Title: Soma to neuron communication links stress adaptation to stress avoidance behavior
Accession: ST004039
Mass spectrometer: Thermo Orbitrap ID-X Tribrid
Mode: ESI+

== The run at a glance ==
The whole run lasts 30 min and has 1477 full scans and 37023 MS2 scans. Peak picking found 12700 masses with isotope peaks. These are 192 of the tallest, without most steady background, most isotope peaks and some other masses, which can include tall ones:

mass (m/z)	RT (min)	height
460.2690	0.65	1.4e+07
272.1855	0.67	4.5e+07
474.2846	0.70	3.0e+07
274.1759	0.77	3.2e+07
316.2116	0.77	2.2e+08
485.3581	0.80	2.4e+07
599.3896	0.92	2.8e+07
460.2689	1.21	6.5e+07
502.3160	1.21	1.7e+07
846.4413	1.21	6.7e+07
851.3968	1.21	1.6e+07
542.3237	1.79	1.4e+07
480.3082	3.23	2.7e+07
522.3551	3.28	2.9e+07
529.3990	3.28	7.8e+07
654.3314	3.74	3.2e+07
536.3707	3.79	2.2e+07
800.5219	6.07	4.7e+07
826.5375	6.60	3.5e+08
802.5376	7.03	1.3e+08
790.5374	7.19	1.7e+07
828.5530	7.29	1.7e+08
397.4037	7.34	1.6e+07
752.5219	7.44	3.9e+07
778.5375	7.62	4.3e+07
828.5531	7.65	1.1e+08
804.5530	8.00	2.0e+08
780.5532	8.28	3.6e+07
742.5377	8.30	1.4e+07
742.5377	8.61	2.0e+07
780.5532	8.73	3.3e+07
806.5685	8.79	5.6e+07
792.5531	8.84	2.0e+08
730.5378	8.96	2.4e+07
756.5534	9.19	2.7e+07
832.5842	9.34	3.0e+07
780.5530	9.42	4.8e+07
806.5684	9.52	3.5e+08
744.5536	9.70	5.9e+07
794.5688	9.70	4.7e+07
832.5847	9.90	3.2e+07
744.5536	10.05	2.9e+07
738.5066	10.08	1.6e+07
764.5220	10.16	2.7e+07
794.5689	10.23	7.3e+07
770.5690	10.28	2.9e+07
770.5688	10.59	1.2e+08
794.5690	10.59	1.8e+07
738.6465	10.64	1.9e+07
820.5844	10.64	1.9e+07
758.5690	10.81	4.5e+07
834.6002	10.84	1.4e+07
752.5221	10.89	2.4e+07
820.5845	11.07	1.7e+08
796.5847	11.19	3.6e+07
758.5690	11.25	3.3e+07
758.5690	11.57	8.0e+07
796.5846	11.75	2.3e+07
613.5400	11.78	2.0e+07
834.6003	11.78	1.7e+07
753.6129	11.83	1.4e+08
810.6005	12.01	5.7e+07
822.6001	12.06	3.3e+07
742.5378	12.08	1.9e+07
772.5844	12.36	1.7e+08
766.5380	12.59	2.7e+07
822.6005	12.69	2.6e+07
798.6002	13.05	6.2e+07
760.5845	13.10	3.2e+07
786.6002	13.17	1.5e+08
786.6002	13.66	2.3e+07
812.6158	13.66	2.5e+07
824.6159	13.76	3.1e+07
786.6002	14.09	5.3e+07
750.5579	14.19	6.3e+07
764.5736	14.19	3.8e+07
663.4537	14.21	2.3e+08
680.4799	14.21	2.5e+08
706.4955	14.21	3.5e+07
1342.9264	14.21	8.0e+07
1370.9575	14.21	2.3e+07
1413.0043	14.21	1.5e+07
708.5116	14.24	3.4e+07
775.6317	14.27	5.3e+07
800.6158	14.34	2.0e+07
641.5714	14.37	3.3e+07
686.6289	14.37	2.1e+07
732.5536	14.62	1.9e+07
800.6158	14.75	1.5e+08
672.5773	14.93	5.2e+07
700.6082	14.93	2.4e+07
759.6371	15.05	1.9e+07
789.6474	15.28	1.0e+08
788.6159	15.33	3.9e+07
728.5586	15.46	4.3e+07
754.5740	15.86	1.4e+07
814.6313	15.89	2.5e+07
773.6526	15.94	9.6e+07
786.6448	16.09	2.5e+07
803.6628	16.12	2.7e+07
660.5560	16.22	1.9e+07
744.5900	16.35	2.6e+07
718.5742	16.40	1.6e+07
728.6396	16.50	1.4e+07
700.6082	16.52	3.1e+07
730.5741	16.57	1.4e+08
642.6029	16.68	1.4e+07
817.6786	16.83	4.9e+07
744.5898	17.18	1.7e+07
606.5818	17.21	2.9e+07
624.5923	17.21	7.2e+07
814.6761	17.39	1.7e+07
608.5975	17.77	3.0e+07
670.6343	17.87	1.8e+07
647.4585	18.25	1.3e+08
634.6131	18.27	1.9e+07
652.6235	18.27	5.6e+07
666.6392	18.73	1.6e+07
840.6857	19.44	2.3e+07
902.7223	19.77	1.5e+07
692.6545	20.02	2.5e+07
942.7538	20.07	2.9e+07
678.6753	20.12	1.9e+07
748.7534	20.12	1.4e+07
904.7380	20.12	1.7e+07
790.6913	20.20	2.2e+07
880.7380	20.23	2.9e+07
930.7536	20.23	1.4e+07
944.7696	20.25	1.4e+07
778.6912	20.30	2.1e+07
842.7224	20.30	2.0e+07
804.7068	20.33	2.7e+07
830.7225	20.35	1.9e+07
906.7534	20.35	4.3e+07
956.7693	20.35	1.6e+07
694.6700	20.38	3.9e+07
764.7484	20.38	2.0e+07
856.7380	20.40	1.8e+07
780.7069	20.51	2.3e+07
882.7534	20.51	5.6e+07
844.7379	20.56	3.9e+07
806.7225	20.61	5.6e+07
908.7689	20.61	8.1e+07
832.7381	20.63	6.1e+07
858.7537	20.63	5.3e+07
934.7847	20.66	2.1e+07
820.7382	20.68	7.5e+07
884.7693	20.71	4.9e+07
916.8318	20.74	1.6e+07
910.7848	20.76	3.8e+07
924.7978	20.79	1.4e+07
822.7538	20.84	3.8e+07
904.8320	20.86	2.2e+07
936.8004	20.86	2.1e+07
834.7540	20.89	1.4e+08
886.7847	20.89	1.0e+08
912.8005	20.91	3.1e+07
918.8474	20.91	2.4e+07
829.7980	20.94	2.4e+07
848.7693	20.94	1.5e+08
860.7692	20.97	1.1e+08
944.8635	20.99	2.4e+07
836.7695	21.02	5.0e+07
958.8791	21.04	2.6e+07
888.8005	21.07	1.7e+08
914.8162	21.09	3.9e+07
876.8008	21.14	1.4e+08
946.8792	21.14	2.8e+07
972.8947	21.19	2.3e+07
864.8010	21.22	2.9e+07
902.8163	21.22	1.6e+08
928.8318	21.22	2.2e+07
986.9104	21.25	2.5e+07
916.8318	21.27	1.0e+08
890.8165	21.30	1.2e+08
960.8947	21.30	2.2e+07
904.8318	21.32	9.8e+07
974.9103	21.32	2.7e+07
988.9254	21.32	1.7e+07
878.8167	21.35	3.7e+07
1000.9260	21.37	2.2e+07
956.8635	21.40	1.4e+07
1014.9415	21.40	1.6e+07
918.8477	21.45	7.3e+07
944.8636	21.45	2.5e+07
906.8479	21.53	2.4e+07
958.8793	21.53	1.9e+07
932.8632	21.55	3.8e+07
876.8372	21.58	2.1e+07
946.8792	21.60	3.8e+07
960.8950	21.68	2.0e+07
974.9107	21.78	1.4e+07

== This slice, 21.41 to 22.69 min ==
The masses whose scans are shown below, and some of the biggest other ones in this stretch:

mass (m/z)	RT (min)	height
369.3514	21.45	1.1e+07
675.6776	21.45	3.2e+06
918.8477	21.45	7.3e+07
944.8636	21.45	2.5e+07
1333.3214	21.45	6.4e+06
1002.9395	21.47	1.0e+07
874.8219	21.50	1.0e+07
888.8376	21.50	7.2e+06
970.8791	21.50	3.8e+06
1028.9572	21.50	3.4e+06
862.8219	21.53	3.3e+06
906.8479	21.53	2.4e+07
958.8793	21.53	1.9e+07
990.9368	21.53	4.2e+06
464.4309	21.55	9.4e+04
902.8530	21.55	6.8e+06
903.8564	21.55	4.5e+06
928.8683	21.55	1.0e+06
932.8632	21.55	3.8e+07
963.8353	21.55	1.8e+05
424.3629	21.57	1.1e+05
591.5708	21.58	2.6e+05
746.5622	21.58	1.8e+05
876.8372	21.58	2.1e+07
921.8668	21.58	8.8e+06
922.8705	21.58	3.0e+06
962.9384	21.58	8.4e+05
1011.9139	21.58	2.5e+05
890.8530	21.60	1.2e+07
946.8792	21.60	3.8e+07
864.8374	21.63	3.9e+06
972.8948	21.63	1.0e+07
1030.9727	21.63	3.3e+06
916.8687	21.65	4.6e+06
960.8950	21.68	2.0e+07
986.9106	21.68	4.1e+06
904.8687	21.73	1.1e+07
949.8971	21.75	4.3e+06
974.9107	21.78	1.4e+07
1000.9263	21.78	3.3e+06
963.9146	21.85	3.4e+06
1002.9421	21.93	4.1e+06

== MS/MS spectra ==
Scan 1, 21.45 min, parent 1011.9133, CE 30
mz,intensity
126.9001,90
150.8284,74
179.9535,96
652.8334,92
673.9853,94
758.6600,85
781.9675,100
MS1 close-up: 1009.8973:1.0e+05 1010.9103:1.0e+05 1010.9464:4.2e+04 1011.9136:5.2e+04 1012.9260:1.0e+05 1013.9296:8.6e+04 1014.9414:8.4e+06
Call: Best ion formula, uncertain: C65H120NO6+. The selected precursor is its M+1 isotope peak.

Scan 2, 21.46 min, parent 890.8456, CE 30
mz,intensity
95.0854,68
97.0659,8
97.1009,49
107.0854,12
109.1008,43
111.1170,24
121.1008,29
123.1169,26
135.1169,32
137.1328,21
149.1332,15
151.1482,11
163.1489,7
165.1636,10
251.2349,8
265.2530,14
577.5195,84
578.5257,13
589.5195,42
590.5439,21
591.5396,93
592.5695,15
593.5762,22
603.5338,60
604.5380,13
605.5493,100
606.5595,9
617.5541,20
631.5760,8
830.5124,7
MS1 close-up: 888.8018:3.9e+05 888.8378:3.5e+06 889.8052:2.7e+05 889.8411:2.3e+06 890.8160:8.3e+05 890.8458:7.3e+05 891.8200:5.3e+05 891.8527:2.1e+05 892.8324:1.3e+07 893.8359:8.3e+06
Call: Fragments with one fitting formula: 165.1636 C12H21+, 151.1482 C11H19+, 135.1169 C10H15+, 123.1169 C9H15+, 121.1008 C9H13+, 111.1170 C8H15+, 109.1008 C8H13+, 107.0854 C8H11+, 97.1009 C7H13+, 95.0854 C7H11+. Formula: undetermined. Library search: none. The spectrum may be mixed.

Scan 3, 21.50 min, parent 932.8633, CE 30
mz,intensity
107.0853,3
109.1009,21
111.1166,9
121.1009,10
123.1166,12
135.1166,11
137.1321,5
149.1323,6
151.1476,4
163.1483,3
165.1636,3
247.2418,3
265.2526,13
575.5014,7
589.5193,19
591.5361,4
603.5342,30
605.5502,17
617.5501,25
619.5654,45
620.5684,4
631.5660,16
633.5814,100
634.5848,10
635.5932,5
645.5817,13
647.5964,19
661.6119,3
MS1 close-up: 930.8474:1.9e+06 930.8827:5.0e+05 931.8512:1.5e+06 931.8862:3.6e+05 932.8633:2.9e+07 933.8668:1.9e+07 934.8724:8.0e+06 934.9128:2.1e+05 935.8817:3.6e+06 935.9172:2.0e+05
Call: [M+NH4]+ of TG 56:2, C59H110O6 (rule-based lipid annotation).
Annotated peaks:
- 647.5964 C42H79O4+
- 645.5817 C42H77O4+
- 633.5814 C41H77O4+
- 631.5660 C41H75O4+
- 619.5654 C40H75O4+
- 617.5501 C40H73O4+
- 605.5502 C39H73O4+
- 603.5342 C39H71O4+
- 589.5193 C38H69O4+
- 575.5014 C37H67O4+
- 265.2526 C18H33O+
- 149.1323 C11H17+
- 137.1321 C10H17+
- 135.1166 C10H15+
- 123.1166 C9H15+
- 121.1009 C9H13+
- 111.1166 C8H15+
- 109.1009 C8H13+

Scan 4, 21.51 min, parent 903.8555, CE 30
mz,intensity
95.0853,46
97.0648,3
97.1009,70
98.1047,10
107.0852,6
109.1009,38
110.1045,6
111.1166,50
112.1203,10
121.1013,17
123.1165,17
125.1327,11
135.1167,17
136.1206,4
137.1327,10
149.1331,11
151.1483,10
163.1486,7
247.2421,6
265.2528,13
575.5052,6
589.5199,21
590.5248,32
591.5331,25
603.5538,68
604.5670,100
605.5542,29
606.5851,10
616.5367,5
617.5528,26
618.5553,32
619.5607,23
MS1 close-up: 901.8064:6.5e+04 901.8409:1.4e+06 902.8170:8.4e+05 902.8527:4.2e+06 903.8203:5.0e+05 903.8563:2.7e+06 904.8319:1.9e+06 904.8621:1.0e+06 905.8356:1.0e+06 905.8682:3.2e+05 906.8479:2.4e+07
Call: Best ion formula, uncertain: C58H112NO5+. The selected precursor is its M+1 isotope peak. (p = 0.80)

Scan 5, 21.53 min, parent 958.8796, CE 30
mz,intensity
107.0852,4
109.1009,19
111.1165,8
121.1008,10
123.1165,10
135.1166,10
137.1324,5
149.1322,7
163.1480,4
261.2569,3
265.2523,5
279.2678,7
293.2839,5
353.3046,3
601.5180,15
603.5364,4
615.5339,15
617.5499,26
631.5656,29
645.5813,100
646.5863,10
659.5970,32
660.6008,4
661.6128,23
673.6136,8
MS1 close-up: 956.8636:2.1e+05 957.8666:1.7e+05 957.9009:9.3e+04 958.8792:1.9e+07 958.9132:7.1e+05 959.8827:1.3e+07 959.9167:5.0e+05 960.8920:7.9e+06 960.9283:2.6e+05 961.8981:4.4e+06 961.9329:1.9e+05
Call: [M+NH4]+ of TG 58:3, C61H112O6 (rule-based lipid annotation).
Annotated peaks:
- 661.6128 C43H81O4+
- 659.5970 C43H79O4+
- 645.5813 C42H77O4+
- 631.5656 C41H75O4+
- 617.5499 C40H73O4+
- 615.5339 C40H71O4+
- 601.5180 C39H69O4+
- 293.2839 C20H37O+
- 279.2678 C19H35O+
- 265.2523 C18H33O+
- 163.1480 C12H19+
- 149.1322 C11H17+
- 137.1324 C10H17+
- 135.1166 C10H15+
- 123.1165 C9H15+
- 121.1008 C9H13+
- 111.1165 C8H15+
- 109.1009 C8H13+
- 107.0852 C8H11+

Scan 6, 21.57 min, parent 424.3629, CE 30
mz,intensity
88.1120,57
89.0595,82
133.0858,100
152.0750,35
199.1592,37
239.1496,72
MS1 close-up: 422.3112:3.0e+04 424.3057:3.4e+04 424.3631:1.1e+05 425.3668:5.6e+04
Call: The ion is C22H50NO6+. (p = 0.98)

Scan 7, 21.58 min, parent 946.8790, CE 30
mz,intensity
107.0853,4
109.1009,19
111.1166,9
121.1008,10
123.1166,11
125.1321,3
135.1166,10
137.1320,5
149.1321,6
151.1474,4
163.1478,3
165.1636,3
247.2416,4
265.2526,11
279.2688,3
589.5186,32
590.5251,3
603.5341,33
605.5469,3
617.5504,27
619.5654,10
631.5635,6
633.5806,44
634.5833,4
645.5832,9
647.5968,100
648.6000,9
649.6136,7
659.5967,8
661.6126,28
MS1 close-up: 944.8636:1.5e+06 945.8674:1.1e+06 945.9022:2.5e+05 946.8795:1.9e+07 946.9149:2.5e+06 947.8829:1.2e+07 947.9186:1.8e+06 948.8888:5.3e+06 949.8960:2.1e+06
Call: [M+NH4]+ of TG 57:2, C60H112O6 (rule-based lipid annotation).
Annotated peaks:
- 661.6126 C43H81O4+
- 659.5967 C43H79O4+
- 649.6136 C42H81O4+
- 647.5968 C42H79O4+
- 633.5806 C41H77O4+
- 631.5635 C41H75O4+
- 619.5654 C40H75O4+
- 617.5504 C40H73O4+
- 603.5341 C39H71O4+
- 589.5186 C38H69O4+
- 265.2526 C18H33O+
- 149.1321 C11H17+
- 137.1320 C10H17+
- 135.1166 C10H15+
- 123.1166 C9H15+
- 121.1008 C9H13+
- 111.1166 C8H15+
- 109.1009 C8H13+

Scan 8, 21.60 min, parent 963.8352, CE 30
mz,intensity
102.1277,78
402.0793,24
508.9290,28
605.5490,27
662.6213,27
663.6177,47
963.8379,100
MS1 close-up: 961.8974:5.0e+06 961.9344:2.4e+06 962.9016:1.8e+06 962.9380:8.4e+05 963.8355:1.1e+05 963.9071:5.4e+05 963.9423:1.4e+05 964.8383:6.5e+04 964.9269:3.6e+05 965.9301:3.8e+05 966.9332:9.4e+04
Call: Comes out with scan 5, and the two masses fit one molecule, C61H112O6, as [M+NH4]+ there and [M+Na]+ here. That would make the ion C61H112NaO6+.

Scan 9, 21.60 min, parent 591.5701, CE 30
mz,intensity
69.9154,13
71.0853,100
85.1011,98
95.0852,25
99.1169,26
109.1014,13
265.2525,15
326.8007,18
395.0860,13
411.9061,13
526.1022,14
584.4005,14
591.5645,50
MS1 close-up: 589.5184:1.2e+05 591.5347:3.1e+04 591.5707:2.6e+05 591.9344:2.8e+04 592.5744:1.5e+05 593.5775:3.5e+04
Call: Candidate ion formulas, none certain: C39H75O3+ 0.82. If C39H75O3+: fragment formulas: 265.2525 C18H33O+, 109.1014 C8H13+, 99.1169 C7H15+, 95.0852 C7H11+, 85.1011 C6H13+, 71.0853 C5H11+. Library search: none.

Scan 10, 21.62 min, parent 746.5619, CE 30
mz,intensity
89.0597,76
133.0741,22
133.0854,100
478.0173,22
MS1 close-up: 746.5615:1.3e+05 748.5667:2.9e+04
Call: Best ion formula, uncertain: C37H80NO13+. (p = 0.59).
Annotated peaks:
- 133.0854 C6H13O3+
- 89.0597 C4H9O2+

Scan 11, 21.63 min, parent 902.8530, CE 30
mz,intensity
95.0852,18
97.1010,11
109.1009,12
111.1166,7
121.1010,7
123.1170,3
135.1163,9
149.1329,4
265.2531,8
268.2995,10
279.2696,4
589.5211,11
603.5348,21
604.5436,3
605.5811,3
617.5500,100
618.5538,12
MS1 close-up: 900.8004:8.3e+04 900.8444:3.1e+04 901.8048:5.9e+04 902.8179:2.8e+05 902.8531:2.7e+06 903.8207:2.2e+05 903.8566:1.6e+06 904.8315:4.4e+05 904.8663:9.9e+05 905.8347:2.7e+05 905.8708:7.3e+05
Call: Best ion formula, uncertain: C58H112NO5+.
Annotated peaks:
- 617.5500 C40H73O4+
- 603.5348 C39H71O4+
- 268.2995 C18H38N+
- 149.1329 C11H17+
- 135.1163 C10H15+
- 121.1010 C9H13+
- 111.1166 C8H15+
- 109.1009 C8H13+
- 97.1010 C7H13+
- 95.0852 C7H11+

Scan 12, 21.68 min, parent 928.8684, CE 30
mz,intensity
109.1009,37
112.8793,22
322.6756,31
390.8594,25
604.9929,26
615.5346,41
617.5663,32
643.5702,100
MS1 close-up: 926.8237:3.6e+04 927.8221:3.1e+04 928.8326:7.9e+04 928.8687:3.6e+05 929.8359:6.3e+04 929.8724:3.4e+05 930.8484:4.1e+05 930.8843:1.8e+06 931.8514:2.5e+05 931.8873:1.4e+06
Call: Best ion formula, uncertain: C60H114NO5+. This scan alone may not settle the call.

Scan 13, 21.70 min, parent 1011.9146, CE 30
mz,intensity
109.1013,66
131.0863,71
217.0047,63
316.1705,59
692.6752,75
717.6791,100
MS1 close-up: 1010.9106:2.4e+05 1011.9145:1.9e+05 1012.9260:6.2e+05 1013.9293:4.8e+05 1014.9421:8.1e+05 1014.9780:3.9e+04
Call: Best ion formula, uncertain: C65H120NO6+. The selected precursor is its M+1 isotope peak.

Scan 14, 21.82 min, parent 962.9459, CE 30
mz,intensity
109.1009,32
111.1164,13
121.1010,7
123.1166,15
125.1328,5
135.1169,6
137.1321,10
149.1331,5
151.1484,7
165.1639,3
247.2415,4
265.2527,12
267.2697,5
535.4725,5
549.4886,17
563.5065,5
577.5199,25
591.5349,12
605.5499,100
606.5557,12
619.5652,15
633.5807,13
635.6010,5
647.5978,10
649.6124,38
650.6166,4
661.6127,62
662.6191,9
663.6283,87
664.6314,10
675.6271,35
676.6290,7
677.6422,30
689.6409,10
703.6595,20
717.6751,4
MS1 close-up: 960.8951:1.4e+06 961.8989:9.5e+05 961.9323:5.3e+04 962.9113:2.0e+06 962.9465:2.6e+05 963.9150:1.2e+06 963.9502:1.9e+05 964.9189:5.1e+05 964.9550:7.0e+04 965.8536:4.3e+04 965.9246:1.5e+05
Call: Fragments with one fitting formula: 137.1321 C10H17+, 135.1169 C10H15+, 123.1166 C9H15+, 121.1010 C9H13+, 111.1164 C8H15+, 109.1009 C8H13+. Formula: undetermined. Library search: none. The spectrum may be mixed.

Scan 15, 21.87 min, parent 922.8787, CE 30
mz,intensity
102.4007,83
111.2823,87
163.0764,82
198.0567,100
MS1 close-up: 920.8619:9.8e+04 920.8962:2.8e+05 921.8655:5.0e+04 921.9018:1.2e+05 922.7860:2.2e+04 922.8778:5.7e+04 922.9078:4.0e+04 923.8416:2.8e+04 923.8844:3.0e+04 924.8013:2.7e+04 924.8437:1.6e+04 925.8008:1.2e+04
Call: Best ion formula, uncertain: C58H116NO6+. This scan alone may not settle the call. The spectrum may be mixed.

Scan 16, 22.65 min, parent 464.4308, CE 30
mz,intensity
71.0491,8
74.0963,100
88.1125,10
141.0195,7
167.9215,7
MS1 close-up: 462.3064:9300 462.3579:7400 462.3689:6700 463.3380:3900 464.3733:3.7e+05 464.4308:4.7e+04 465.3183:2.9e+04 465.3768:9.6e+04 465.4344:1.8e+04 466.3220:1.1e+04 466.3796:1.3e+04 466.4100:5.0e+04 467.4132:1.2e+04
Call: Fragments with one fitting formula: 74.0963 C4H12N+, 71.0491 C4H7O+. Formula: undetermined. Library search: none. The spectrum may be mixed.

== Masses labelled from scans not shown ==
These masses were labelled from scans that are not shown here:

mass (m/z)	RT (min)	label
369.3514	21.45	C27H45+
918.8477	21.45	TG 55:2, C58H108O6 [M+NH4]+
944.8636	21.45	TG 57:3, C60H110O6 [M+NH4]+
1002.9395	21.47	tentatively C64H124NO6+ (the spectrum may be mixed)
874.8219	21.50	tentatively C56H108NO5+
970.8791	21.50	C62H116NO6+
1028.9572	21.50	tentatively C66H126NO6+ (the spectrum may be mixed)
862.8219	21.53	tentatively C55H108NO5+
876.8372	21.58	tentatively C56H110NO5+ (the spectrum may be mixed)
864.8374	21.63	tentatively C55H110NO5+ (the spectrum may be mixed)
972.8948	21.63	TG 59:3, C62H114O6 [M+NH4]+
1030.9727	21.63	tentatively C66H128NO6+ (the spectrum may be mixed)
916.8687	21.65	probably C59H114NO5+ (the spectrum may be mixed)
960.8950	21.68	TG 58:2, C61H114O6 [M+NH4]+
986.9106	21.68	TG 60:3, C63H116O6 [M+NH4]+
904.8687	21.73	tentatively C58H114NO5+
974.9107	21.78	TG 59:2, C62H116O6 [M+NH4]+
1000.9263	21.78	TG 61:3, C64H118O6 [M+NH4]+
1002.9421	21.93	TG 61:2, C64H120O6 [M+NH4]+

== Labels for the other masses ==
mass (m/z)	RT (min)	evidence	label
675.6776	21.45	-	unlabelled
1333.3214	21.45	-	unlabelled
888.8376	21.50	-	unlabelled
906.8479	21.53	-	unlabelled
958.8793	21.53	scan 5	TG 58:3, C61H112O6 [M+NH4]+
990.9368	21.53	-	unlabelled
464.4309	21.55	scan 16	unlabelled
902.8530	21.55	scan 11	tentatively C58H112NO5+
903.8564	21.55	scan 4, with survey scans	probably an isotope peak of 902.8530
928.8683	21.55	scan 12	tentatively C60H114NO5+
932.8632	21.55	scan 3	TG 56:2, C59H110O6 [M+NH4]+
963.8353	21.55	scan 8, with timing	probably [M+Na]+ of the molecule that gives 958.8793 (TG 58:3)
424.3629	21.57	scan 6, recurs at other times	C22H50NO6+ (perhaps background, or a peak's tail)
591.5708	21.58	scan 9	unlabelled
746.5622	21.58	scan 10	tentatively C37H80NO13+
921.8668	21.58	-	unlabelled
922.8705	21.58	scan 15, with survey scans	probably an isotope peak of 921.8668, and not the ion that its scan alone suggests
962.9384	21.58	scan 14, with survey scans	probably an isotope peak of 960.9309
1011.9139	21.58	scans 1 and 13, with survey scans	probably an isotope peak of 1010.9107
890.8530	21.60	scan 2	unlabelled
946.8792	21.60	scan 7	TG 57:2, C60H112O6 [M+NH4]+
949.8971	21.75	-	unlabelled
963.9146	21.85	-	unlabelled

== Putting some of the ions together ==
- At 21.53 min, 2 masses probably come from one molecule, TG 58:3 (C61H112O6): 958.8793 [M+NH4]+ and 963.8353 [M+Na]+.